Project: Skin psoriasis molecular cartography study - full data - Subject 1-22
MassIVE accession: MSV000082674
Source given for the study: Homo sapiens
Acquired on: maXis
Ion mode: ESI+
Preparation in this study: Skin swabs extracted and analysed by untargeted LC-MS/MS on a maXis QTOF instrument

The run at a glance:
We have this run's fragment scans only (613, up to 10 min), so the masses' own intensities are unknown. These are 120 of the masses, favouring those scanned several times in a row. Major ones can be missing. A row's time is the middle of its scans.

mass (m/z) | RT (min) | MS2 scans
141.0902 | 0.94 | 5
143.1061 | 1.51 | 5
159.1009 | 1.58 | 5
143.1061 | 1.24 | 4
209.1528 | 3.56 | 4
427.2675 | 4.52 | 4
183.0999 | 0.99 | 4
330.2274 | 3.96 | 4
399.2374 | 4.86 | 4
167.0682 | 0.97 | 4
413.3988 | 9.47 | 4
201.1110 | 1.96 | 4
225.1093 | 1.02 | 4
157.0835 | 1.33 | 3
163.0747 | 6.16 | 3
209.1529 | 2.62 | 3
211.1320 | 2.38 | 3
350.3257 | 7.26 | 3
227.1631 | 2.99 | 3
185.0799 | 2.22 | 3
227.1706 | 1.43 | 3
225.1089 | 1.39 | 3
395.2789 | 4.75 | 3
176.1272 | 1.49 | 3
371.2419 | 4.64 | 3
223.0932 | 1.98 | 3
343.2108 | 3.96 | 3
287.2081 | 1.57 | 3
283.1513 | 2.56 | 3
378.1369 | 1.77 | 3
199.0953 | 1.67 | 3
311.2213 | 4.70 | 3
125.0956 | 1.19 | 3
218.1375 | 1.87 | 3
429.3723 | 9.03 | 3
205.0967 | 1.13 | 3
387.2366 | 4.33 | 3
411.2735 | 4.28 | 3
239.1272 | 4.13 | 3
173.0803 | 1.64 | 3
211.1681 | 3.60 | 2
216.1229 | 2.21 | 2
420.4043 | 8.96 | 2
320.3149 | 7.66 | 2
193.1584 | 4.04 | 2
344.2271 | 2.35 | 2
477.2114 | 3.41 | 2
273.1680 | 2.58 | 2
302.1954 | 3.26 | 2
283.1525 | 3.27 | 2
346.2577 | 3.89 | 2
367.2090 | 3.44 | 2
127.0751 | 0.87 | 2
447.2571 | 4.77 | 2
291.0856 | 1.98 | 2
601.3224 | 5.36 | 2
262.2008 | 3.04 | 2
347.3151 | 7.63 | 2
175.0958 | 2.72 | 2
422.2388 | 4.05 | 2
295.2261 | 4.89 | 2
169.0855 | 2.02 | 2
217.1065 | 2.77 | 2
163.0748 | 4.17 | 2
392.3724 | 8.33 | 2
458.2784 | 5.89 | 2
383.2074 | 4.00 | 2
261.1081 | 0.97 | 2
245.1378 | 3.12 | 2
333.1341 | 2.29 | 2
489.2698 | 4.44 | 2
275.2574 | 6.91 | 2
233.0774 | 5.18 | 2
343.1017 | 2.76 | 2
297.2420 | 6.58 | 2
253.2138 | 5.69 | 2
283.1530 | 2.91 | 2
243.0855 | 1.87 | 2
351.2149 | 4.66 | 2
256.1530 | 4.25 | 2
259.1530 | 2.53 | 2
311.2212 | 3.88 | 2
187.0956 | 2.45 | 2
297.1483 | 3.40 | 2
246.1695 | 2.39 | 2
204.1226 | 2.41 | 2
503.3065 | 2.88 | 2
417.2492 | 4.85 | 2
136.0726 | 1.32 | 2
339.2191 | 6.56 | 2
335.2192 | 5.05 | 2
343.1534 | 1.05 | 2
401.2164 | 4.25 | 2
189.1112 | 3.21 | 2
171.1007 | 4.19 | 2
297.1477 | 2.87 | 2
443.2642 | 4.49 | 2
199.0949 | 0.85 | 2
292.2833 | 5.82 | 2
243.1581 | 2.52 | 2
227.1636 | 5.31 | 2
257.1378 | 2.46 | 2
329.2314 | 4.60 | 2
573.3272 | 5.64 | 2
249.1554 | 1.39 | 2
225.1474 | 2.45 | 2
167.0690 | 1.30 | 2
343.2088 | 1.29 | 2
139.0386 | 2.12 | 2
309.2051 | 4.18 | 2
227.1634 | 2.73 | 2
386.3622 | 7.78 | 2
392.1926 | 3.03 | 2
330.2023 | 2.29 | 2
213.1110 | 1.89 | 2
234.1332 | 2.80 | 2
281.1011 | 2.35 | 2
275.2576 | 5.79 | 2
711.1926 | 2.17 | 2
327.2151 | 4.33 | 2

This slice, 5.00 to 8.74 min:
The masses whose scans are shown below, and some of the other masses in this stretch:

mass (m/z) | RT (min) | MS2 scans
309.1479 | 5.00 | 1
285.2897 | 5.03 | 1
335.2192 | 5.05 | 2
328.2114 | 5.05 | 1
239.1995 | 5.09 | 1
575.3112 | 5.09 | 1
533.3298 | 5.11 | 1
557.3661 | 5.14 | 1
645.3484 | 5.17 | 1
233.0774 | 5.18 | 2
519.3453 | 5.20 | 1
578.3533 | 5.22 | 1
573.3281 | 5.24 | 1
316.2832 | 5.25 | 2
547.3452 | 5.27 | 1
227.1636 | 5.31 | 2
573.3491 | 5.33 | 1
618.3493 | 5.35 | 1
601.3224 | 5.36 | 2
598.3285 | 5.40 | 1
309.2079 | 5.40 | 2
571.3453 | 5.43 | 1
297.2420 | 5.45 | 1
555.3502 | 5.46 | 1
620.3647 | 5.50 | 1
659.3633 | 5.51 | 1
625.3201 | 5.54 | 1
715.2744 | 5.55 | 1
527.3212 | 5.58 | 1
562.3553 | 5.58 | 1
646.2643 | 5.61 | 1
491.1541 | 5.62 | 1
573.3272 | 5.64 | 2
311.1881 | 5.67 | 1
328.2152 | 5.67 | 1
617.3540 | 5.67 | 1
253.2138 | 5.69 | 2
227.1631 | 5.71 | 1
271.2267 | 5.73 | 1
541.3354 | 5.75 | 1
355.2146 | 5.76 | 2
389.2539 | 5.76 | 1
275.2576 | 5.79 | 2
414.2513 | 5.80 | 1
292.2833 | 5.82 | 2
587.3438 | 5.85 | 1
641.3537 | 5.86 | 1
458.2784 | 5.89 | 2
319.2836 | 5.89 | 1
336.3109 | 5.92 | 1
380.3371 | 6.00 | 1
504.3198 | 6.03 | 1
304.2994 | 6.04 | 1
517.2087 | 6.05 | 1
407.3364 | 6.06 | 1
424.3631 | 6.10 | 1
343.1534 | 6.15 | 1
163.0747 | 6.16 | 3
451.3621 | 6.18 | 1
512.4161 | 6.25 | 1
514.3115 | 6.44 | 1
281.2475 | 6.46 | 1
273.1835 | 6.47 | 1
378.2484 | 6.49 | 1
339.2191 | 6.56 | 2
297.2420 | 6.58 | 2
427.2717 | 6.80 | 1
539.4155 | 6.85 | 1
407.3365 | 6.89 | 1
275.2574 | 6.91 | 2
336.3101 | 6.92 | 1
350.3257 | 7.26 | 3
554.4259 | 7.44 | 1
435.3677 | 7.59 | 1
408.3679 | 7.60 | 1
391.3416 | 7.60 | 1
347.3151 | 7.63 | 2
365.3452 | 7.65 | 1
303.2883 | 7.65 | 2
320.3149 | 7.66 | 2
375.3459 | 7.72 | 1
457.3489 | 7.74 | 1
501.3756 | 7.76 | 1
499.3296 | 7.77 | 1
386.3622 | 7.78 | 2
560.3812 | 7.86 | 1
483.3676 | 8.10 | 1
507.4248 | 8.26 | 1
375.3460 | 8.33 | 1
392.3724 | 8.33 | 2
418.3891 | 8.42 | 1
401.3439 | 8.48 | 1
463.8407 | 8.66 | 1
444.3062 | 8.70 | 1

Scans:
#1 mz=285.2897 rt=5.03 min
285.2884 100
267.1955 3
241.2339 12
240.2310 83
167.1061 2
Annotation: Ion C17H37N2O+, likely [M+H]+ of C17H36N2O; structure open. A better scan would help confirm this. Confidence 0.76.
Assigned peaks: 240.2310 C15H30NO+ (loss of C2H7N); 285.2884 C17H37N2O+ precursor
Possible structures for C17H36N2O [M+H]+ (probability): N-[2-(dimethylamino)ethyl]tridecanamide, CCCCCCCCCCCCC(=O)NCCN(C)C, p=0.14; N-[3-(Dimethylamino)propyl]dodecanamide, CCCCCCCCCCCC(=O)NCCCN(C)C, p=0.09; other, p=0.77

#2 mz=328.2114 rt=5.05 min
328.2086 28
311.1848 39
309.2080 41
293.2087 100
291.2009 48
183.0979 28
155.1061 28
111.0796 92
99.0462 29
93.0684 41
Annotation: Ion formula probably C17H30NO5+. Some main peaks are unassigned, so the spectrum may be mixed.

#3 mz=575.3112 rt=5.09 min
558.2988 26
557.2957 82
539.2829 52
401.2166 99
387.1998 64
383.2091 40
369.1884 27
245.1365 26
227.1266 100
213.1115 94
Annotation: Ion formula probably C28H47O12+.
Assigned peaks: 213.1115 C11H17O4+; 227.1266 C12H19O4+; 245.1365 C12H21O5+; 369.1884 C19H29O7+; 387.1998 C19H31O8+; 401.2166 C20H33O8+; 539.2829 C28H43O10+ (loss of 2 H2O); 557.2957 C28H45O11+ (loss of H2O)

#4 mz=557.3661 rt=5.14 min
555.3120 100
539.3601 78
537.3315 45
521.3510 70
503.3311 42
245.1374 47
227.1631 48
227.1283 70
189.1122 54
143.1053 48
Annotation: Precursor loses 3 H2O to 503.3311. Formula: undetermined. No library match.

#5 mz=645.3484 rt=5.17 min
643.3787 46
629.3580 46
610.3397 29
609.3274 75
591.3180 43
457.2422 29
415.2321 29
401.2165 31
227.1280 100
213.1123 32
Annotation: Precursor loses 2 H2O to 609.3274, 3 H2O to 591.3180. Formula candidates: C31H54N2O10P+ 0.13; C38H49N2O7+ 0.10. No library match.

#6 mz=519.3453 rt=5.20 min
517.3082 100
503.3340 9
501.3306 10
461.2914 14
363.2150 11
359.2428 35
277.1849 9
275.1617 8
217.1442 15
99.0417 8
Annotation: Formula: undetermined. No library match.

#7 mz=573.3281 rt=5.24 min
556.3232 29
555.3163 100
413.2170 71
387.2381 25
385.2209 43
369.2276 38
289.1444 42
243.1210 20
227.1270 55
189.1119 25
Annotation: Ion formula probably C29H49O11+. This ion alone may not settle the call. Confidence 0.58.
Assigned peaks: 189.1119 C9H17O4+; 227.1270 C12H19O4+; 243.1210 C12H19O5+; 289.1444 C17H21O4+; 369.2276 C20H33O6+; 385.2209 C20H33O7+; 387.2381 C20H35O7+; 413.2170 C21H33O8+; 555.3163 C29H47O10+ (loss of H2O); 556.3232 C29H48O10+•

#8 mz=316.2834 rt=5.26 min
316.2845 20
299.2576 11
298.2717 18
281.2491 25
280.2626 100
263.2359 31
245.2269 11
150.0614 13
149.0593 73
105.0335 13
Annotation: Ion formula C18H38NO3+; adduct and structure open. Confidence 0.97.
Assigned peaks: 245.2269 C18H29+; 263.2359 C18H31O+ (loss of 2 H2O + NH3); 280.2626 C18H34NO+ (loss of 2 H2O); 298.2717 C18H36NO2+ (loss of H2O); 299.2576 C18H35O3+ (loss of NH3); 316.2845 C18H38NO3+ precursor

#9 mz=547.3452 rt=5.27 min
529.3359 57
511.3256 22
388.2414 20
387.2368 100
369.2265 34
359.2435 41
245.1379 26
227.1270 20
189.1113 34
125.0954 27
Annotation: Ion formula probably C28H51O10+.
Assigned peaks: 125.0954 C8H13O+; 189.1113 C9H17O4+; 227.1270 C12H19O4+; 245.1379 C12H21O5+; 359.2435 C19H35O6+; 369.2265 C20H33O6+; 387.2368 C20H35O7+; 511.3256 C28H47O8+ (loss of 2 H2O); 529.3359 C28H49O9+ (loss of H2O)

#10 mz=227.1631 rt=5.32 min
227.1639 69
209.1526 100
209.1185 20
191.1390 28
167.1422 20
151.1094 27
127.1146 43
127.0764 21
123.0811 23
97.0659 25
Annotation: Ion formula probably C13H23O3+.

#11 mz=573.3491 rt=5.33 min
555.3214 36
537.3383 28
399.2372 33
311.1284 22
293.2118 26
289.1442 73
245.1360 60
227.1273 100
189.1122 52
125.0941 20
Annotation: Formula: undetermined. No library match.

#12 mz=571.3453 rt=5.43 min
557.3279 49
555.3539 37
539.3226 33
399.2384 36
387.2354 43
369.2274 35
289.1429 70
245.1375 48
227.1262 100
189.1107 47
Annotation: Formula: undetermined. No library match.

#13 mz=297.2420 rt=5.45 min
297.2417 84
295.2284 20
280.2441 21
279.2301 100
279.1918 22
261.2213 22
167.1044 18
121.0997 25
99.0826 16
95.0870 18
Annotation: Ion formula C18H33O3+; adduct and structure open.

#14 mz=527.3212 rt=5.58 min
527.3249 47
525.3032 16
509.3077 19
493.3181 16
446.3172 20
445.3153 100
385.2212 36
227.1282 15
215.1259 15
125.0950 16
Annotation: Ion formula probably C28H47O9+. Confidence 0.58.
Assigned peaks: 125.0950 C8H13O+; 215.1259 C11H19O4+; 227.1282 C12H19O4+; 385.2212 C20H33O7+; 445.3153 C24H45O7+ (loss of C4H2O2); 509.3077 C28H45O8+ (loss of H2O); 527.3249 C28H47O9+ precursor

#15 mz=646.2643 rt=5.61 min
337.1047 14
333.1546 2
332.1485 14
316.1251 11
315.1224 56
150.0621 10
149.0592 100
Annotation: [2M+NH4]+ of C18H18O5; best candidate, uncertain: Diethylene glycol dibenzoate, O=C(OCCOCCOC(=O)c1ccccc1)c1ccccc1. This ion alone may not settle the call. Confidence 0.67.
Assigned peaks: 149.0592 C9H9O2+; 315.1224 C18H19O5+; 332.1485 C18H22NO5+; 337.1047 C20H17O5+

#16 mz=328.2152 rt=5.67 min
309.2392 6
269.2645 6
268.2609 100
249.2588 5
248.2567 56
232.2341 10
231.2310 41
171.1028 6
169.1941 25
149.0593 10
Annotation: Precursor loses SO3 to 248.2567. Small ions: 169.1941 C12H25+. Formula: undetermined. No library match.

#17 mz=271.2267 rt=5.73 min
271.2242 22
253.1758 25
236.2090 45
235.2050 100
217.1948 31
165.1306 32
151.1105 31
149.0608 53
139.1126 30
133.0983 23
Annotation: Ion formula C16H31O3+; adduct and structure open.

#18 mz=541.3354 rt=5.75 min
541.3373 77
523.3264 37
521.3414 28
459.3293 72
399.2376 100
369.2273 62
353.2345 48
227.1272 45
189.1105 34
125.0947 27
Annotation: Formula candidates: C29H49O9+ 0.85. Under C29H49O9+: fragments: 523.3264 C29H47O8+, 459.3293 C25H47O7+, 399.2376 C21H35O7+, 369.2273 C20H33O6+, 227.1272 C12H19O4+, 189.1105 C9H17O4+, 125.0947 C8H13O+. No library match.

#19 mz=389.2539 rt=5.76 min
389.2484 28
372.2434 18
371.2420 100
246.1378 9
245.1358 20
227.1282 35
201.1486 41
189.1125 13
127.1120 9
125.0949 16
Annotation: Ion formula probably C20H37O7+.
Assigned peaks: 125.0949 C8H13O+; 127.1120 C8H15O+; 189.1125 C9H17O4+; 201.1486 C11H21O3+; 227.1282 C12H19O4+; 245.1358 C12H21O5+; 371.2420 C20H35O6+ (loss of H2O); 389.2484 C20H37O7+ precursor

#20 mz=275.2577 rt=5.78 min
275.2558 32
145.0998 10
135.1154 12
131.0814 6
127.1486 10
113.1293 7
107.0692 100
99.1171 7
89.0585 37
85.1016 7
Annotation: Ion C16H35O3+, likely [M+H]+ of C16H34O3; structure open. Confidence 0.94.
Assigned peaks: 85.1016 C6H13+; 99.1171 C7H15+; 107.0692 C4H11O3+; 127.1486 C9H19+; 135.1154 C10H15+; 275.2558 C16H35O3+ precursor
Possible structures for C16H34O3 [M+H]+ (probability): 2-(2-dodecoxyethoxy)ethanol, CCCCCCCCCCCCOCCOCCO, p=0.38; other, p=0.62

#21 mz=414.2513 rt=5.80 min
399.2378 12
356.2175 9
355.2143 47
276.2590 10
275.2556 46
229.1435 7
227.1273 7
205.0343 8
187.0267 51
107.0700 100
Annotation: Ion C18H40NO7S+, likely [M+NH4]+ of C18H36O7S; structure open. Confidence 0.86.
Assigned peaks: 107.0700 C4H11O3+; 187.0267 C4H11O6S+; 227.1273 C12H19O4+; 275.2556 C16H35O3+; 355.2143 C16H35O6S+ (loss of C2H5NO)
Possible structures for C18H36O7S [M+NH4]+ (probability): CCCCCCCCCCCCOCCOCCOS(=O)(=O)OC(C)=O (in silico), p=0.16; other, p=0.84

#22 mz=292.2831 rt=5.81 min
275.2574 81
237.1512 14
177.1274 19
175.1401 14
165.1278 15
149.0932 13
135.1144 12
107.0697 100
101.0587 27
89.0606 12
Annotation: Elutes with scan 20, and together they fit one molecule, C16H34O3, as [M+H]+ there and [M+NH4]+ here. That would make the ion C16H38NO3+.
Assigned peaks: 101.0587 C5H9O2+; 107.0697 C4H11O3+; 275.2574 C16H35O3+ (loss of NH3)

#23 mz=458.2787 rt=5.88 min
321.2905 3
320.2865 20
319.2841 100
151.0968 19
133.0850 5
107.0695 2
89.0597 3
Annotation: Ion C20H44NO8S+, likely [M+NH4]+ of C20H40O8S; structure open. Confidence 0.91.
Assigned peaks: 133.0850 C6H13O3+; 151.0968 C6H15O4+; 319.2841 C18H39O4+
Possible structures for C20H40O8S [M+NH4]+ (probability): CCCCCCCCCCCCOCCOCCOCCOS(=O)(=O)OC(C)=O (in silico), p=0.19; other, p=0.81

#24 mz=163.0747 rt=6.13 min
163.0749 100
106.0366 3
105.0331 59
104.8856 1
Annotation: Ion formula C10H11O2+; adduct and structure open. May be an in-source fragment. Confidence 0.97.
Assigned peaks: 105.0331 C7H5O+ (loss of C3H6O); 163.0749 C10H11O2+ precursor

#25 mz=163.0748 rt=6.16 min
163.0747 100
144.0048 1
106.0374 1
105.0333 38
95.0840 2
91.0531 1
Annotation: Ion formula C10H11O2+; adduct and structure open. May be an in-source fragment. Confidence 0.97.
Assigned peaks: 105.0333 C7H5O+ (loss of C3H6O); 163.0747 C10H11O2+ precursor

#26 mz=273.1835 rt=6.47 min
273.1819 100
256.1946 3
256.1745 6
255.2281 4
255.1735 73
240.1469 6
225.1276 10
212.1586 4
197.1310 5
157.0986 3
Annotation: Likely Galaxolidone, CC1COC(=O)c2cc3c(cc21)C(C)(C)C(C)C3(C)C or a close isomer (C18H24O2, [M+H]+). Confidence 0.75.
Assigned peaks: 197.1310 C15H17+ (loss of C3H8O2); 225.1276 C16H17O+; 255.1735 C18H23O+ (loss of H2O); 273.1819 C18H25O2+ precursor
Possible structures for C18H24O2 [M+H]+ (probability): Galaxolidone, CC1COC(=O)c2cc3c(cc21)C(C)(C)C(C)C3(C)C, p=0.43; other, p=0.57

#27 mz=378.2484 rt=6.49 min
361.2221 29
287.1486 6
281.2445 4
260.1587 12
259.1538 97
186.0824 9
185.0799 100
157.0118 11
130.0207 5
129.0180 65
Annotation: Likely Tributyl citrate, CCCCOC(=O)CC(O)(CC(=O)OCCCC)C(=O)OCCCC (C18H32O7, [M+NH4]+). Confidence 0.72.
Assigned peaks: 129.0180 C5H5O4+; 157.0118 C6H5O5+; 185.0799 C9H13O4+; 259.1538 C13H23O5+; 361.2221 C18H33O7+ (loss of NH3)
Possible structures for C18H32O7 [M+NH4]+ (probability): Tributyl citrate, CCCCOC(=O)CC(O)(CC(=O)OCCCC)C(=O)OCCCC, p=0.72; dibutyl 2-(1-butylperoxyethenyl)-2-hydroxybutanedioate, C=C(OOCCCC)C(O)(CC(=O)OCCCC)C(=O)OCCCC, p=0.08; tris(2-methylpropyl) 2-hydroxypropane-1,2,3-tricarboxylate, CC(C)COC(=O)CC(O)(CC(=O)OCC(C)C)C(=O)OCC(C)C, p=0.07; CCCCOC(=O)CC(O)(CC(=O)OCC(C)C)C(=O)OCCCC, p=0.04; tributyl 1-hydroxypropane-1,2,3-tricarboxylate, CCCCOC(=O)CC(C(=O)OCCCC)C(O)C(=O)OCCCC, p=0.03; other, p=0.06

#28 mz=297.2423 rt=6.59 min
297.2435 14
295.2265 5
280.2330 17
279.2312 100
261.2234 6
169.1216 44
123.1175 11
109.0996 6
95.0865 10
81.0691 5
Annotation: Ion formula C18H33O3+; adduct and structure open. Confidence 1.00.
Assigned peaks: 81.0691 C6H9+; 109.0996 C8H13+; 169.1216 C10H17O2+; 279.2312 C18H31O2+ (loss of H2O); 297.2435 C18H33O3+ precursor

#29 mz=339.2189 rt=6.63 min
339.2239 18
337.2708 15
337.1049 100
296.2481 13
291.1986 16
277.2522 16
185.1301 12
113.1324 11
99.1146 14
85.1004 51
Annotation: Small ions: 113.1324 C8H17+, 85.1004 C6H13+. Formula: undetermined. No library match.

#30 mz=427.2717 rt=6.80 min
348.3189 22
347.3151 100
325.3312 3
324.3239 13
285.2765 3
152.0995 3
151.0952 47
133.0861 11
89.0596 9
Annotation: Tentatively 2-[2-(2-tetradecoxyethoxy)ethoxy]ethyl hydrogen sulfate, CCCCCCCCCCCCCCOCCOCCOCCOS(=O)(=O)O or a related isomer (C20H42O7S, [M+H]+). Confidence 0.63.
Assigned peaks: 89.0596 C4H9O2+; 133.0861 C6H13O3+; 151.0952 C6H15O4+; 347.3151 C20H43O4+ (loss of SO3)

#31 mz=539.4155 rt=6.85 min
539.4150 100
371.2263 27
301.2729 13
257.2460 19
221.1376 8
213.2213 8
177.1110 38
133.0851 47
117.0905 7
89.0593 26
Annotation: Tentatively Octaethylene glycol monododecyl ether, CCCCCCCCCCCCOCCOCCOCCOCCOCCOCCOCCOCCO or a related isomer (C28H58O9, [M+H]+). Confidence 0.50.
Assigned peaks: 89.0593 C4H9O2+; 117.0905 C6H13O2+; 133.0851 C6H13O3+; 177.1110 C8H17O4+; 213.2213 C14H29O+; 221.1376 C10H21O5+; 257.2460 C16H33O2+; 301.2729 C18H37O3+; 371.2263 C16H35O9+; 539.4150 C28H59O9+ precursor

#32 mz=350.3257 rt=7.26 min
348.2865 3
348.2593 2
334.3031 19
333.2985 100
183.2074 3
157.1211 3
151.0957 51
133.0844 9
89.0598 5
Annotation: Ion C19H44NO4+, likely [M+NH4]+ of C19H40O4; structure open. Confidence 0.98.
Assigned peaks: 151.0957 C6H15O4+; 333.2985 C19H41O4+ (loss of NH3)
Possible structures for C19H40O4 [M+NH4]+ (probability): 2-[2-(2-tridecoxyethoxy)ethoxy]ethanol, CCCCCCCCCCCCCOCCOCCOCCO, p=0.50; 2-[2-[2-(11-methyldodecoxy)ethoxy]ethoxy]ethanol, CC(C)CCCCCCCCCCOCCOCCOCCO, p=0.08; other, p=0.42

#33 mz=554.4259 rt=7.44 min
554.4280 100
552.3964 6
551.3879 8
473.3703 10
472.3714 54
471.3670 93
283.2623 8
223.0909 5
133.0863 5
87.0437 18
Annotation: Formula candidates: C28H60NO9+ 0.50. Under C28H60NO9+: peaks explained: 471.3670 C27H51O6+, 283.2623 C18H35O2+, 133.0863 C6H13O3+, 87.0437 C4H7O2+. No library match.

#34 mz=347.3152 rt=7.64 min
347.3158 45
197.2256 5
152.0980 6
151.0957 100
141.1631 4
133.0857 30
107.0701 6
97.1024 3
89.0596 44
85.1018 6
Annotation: Ion formula C20H43O4+; adduct and structure open. Confidence 1.00.
Assigned peaks: 85.1018 C6H13+; 107.0701 C4H11O3+; 141.1631 C10H21+; 151.0957 C6H15O4+; 197.2256 C14H29+; 347.3158 C20H43O4+ precursor

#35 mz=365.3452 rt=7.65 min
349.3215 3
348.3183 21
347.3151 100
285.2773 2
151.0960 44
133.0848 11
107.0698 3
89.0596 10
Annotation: Ion formula probably C20H46NO4+. The selected precursor is its M+1 isotope peak. Confidence 0.74.

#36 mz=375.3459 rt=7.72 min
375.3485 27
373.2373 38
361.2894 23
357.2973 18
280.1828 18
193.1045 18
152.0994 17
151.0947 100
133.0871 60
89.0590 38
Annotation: Ion C22H47O4+, likely [M+H]+ of C22H46O4; structure open.

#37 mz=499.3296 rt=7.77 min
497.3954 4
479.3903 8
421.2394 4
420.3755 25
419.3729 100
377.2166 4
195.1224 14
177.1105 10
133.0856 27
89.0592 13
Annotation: Ion formula probably C24H51O8S+. Confidence 0.60.
Assigned peaks: 89.0592 C4H9O2+; 133.0856 C6H13O3+; 177.1105 C8H17O4+; 195.1224 C8H19O5+; 419.3729 C24H51O5+ (loss of SO3)
Possible structures for C24H50O8S [M+H]+ (probability): CCCCCCCCCCCCCCCCOCCOCCOCCOCCOS(=O)(=O)O, p=0.38; CCCCCCCCCCCCCCOCCOCCOCCOCC(CC)OS(=O)(=O)O, p=0.03; other, p=0.59

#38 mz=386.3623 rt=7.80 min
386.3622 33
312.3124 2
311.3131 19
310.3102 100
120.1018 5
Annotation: Ion C23H48NO3+, likely [M+H]+ of C23H47NO3; structure open. Confidence 0.99. Class: Fatty Acyls.
Assigned peaks: 120.1018 C5H14NO2+; 310.3102 C20H40NO+ (loss of C3H8O2); 386.3622 C23H48NO3+ precursor
Possible structures for C23H47NO3 [M+H]+ (probability): N-[2-(2-methoxyethoxy)ethyl]octadecanamide, CCCCCCCCCCCCCCCCCC(=O)NCCOCCOC, p=0.25; other, p=0.75

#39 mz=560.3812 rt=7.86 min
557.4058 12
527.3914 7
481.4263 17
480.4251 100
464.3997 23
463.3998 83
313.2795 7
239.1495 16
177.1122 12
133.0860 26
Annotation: Ion formula probably C29H54NO9+. The call may need more than this one scan.

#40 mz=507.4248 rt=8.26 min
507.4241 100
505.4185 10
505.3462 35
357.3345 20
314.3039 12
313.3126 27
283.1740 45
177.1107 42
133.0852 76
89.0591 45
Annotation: Ion C28H59O7+, likely [M+H]+ of C28H58O7; structure open. Confidence 0.82.
Assigned peaks: 283.1740 C12H27O7+; 357.3345 C22H45O3+; 507.4241 C28H59O7+ precursor
Possible structures for C28H58O7 [M+H]+ (probability): CCCCCCCCCCCCCCCCOCCOCCOCCOCCOCCOCCO, p=0.38; CCCCCCCCCCOCCOCCOCCOCCOCCOCCOCCCCCC, p=0.04; CCCCCCCCCCCCOCCOCCOCCOCCOCCOCCCCCCO, p=0.04; CCCCCCCCOCCOCCOCCOCCOCCOCCOCCCCCCCC, p=0.04; other, p=0.50

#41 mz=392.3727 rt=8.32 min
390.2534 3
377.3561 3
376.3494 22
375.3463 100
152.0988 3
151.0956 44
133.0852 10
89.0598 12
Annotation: Ion C22H50NO4+, likely [M+NH4]+ of C22H46O4; structure open. Confidence 0.91.
Assigned peaks: 151.0956 C6H15O4+; 375.3463 C22H47O4+ (loss of NH3)
Possible structures for C22H46O4 [M+NH4]+ (probability): 2-[2-(2-hexadecoxyethoxy)ethoxy]ethanol, CCCCCCCCCCCCCCCCOCCOCCOCCO, p=0.46; other, p=0.54

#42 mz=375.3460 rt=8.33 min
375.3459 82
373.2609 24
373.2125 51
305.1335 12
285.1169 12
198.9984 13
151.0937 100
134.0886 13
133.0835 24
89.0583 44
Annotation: Appears at about the same time as scan 41, and together they fit one molecule, C22H46O4, as [M+NH4]+ there and [M+H]+ here. The ion is then C22H47O4+.

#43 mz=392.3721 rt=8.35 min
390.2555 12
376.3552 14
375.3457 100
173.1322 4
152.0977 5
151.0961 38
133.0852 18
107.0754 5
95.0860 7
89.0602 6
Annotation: Ion C22H50NO4+, likely [M+NH4]+ of C22H46O4; structure open. Confidence 0.87.
Assigned peaks: 95.0860 C7H11+; 151.0961 C6H15O4+; 375.3457 C22H47O4+ (loss of NH3)
Possible structures for C22H46O4 [M+NH4]+ (probability): 2-[2-(2-hexadecoxyethoxy)ethoxy]ethanol, CCCCCCCCCCCCCCCCOCCOCCOCCO, p=0.46; other, p=0.54

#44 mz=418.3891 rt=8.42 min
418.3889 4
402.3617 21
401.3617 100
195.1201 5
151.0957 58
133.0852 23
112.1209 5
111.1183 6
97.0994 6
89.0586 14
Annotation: Tentatively 2-[2-[2-[(Z)-octadec-9-enoxy]ethoxy]ethoxy]ethanol, CCCCCCCCC=CCCCCCCCCOCCOCCOCCO or a related isomer (C24H48O4, [M+NH4]+). Confidence 0.63.
Assigned peaks: 151.0957 C6H15O4+; 401.3617 C24H49O4+ (loss of NH3); 418.3889 C24H52NO4+ precursor

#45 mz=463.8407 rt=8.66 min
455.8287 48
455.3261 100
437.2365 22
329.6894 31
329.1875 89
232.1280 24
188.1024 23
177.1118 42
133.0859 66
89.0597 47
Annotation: Small ions: 89.0597 C4H9O2+. Formula: undetermined. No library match.

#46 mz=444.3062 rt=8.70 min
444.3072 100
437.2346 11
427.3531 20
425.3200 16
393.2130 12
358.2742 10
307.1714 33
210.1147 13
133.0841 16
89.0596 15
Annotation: Small ions: 89.0596 C4H9O2+. Formula: undetermined. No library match.

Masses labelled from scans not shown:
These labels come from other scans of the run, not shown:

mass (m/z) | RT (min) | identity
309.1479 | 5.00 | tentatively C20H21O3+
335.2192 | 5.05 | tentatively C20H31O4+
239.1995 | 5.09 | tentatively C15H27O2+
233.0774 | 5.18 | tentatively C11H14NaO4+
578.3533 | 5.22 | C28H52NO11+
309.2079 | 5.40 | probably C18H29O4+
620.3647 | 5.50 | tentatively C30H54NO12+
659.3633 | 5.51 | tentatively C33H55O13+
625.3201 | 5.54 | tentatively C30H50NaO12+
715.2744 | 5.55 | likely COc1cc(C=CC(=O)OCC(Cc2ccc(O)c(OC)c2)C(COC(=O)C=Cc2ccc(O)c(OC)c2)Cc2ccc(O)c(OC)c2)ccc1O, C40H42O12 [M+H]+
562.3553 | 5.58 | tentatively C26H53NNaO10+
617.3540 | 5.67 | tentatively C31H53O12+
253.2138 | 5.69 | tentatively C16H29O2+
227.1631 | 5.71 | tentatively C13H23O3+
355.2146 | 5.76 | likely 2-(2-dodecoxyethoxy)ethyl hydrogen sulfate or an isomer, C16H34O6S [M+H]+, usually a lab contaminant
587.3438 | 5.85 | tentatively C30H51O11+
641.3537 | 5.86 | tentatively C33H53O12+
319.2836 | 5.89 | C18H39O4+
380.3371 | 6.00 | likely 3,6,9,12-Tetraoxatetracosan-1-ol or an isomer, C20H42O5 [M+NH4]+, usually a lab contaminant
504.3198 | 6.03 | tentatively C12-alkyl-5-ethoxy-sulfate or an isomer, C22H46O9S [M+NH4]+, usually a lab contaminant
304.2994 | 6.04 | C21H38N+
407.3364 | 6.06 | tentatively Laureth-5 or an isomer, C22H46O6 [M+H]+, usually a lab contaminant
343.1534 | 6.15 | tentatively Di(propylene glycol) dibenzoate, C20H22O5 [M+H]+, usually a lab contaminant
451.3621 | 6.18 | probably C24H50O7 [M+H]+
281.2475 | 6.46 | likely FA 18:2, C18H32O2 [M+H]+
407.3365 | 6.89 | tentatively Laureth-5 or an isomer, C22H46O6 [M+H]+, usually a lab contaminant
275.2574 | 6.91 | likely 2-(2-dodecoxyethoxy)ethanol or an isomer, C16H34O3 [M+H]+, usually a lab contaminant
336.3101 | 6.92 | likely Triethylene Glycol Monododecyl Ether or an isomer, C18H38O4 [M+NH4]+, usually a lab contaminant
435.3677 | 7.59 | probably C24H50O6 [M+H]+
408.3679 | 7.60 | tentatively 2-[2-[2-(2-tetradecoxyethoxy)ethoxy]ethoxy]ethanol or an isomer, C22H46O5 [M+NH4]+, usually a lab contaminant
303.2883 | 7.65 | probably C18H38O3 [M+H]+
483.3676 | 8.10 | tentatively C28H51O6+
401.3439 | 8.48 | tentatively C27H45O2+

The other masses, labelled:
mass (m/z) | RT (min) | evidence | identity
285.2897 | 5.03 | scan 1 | probably C17H36N2O [M+H]+
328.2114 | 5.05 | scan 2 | tentatively C17H30NO5+ (the spectrum may be mixed)
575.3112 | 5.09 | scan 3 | tentatively C28H47O12+
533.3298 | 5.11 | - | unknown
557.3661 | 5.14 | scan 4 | unknown
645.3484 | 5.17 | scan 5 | unknown
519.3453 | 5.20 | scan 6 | unknown
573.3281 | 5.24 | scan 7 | tentatively C29H49O11+
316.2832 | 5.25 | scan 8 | C18H38NO3+
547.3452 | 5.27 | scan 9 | tentatively C28H51O10+
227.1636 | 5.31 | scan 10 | tentatively C13H23O3+
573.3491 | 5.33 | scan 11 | unknown
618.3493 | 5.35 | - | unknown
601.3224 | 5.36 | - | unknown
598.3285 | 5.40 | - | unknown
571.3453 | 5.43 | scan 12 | unknown
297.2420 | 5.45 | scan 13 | probably C18H33O3+
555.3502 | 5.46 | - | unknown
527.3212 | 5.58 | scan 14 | tentatively C28H47O9+
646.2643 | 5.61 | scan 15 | tentatively Diethylene glycol dibenzoate, C18H18O5 [2M+NH4]+, usually a lab contaminant
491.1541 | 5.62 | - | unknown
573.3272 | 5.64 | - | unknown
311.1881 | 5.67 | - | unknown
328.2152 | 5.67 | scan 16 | unknown
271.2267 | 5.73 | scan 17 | probably C16H31O3+
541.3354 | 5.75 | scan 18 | unknown
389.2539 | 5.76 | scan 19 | tentatively C20H37O7+
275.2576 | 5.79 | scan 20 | probably C16H34O3 [M+H]+
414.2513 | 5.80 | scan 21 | probably C18H36O7S [M+NH4]+
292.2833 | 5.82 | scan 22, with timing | probably [M+NH4]+ of the molecule that gives 275.2576 (C16H34O3)
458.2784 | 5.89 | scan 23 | probably C20H40O8S [M+NH4]+
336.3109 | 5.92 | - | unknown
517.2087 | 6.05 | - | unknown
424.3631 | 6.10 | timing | probably [M+NH4]+ of the molecule that gives 407.3364 (tentatively Laureth-5 or an isomer), usually a lab contaminant
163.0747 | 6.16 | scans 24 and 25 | C10H11O2+
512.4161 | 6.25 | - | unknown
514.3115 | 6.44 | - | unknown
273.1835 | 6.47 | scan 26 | likely Galaxolidone or an isomer, C18H24O2 [M+H]+, usually a lab contaminant
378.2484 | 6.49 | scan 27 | likely Tributyl citrate, C18H32O7 [M+NH4]+, usually a lab contaminant
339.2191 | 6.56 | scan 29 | unknown
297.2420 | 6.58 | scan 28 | C18H33O3+
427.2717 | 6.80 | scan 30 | tentatively 2-[2-(2-tetradecoxyethoxy)ethoxy]ethyl hydrogen sulfate or an isomer, C20H42O7S [M+H]+, usually a lab contaminant
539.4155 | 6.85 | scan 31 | tentatively Octaethylene glycol monododecyl ether or an isomer, C28H58O9 [M+H]+, usually a lab contaminant
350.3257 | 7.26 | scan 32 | probably C19H40O4 [M+NH4]+
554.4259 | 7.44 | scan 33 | unknown
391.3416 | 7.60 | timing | probably [M+H]+ of the molecule that gives 408.3679 (C22H46O5), usually a lab contaminant
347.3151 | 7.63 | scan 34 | C20H43O4+
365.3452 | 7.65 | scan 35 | perhaps an isotope peak of C20H46NO4+
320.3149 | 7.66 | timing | probably [M+NH4]+ of the molecule that gives 303.2883 (C18H38O3)
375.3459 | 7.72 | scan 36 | probably C22H46O4 [M+H]+
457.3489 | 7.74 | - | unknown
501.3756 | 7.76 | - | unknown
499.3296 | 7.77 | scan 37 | tentatively C24H51O8S+
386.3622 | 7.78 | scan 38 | probably C23H47NO3 [M+H]+
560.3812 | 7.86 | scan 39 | tentatively C29H54NO9+
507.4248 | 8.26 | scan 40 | probably C28H58O7 [M+H]+
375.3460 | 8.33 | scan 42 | probably C22H46O4 [M+H]+ (the spectrum may be mixed)
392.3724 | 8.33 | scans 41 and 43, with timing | probably [M+NH4]+ of the molecule that gives 375.3460 (C22H46O4)
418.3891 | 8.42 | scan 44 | tentatively 2-[2-[2-[(Z)-octadec-9-enoxy]ethoxy]ethoxy]ethanol or an isomer, C24H48O4 [M+NH4]+, usually a lab contaminant
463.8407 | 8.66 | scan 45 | unknown
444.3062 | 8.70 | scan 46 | unknown

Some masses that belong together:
- At 5.79 min, 2 masses probably come from one molecule, C16H34O3: 275.2576 [M+H]+ and 292.2833 [M+NH4]+.
- At 6.06 min, 2 masses probably come from one molecule, tentatively Laureth-5 or an isomer (C22H46O6), usually a lab contaminant: 407.3364 [M+H]+ and 424.3631 [M+NH4]+.
- At 7.60 min, 2 masses probably come from one molecule, tentatively 2-[2-[2-(2-tetradecoxyethoxy)ethoxy]ethoxy]ethanol or an isomer (C22H46O5), usually a lab contaminant: 408.3679 [M+NH4]+ and 391.3416 [M+H]+.
- At 7.65 min, 2 masses probably come from one molecule, C18H38O3: 303.2883 [M+H]+ and 320.3149 [M+NH4]+.
- At 8.33 min, 2 masses probably come from one molecule, C22H46O4: 375.3460 [M+H]+ and 392.3724 [M+NH4]+.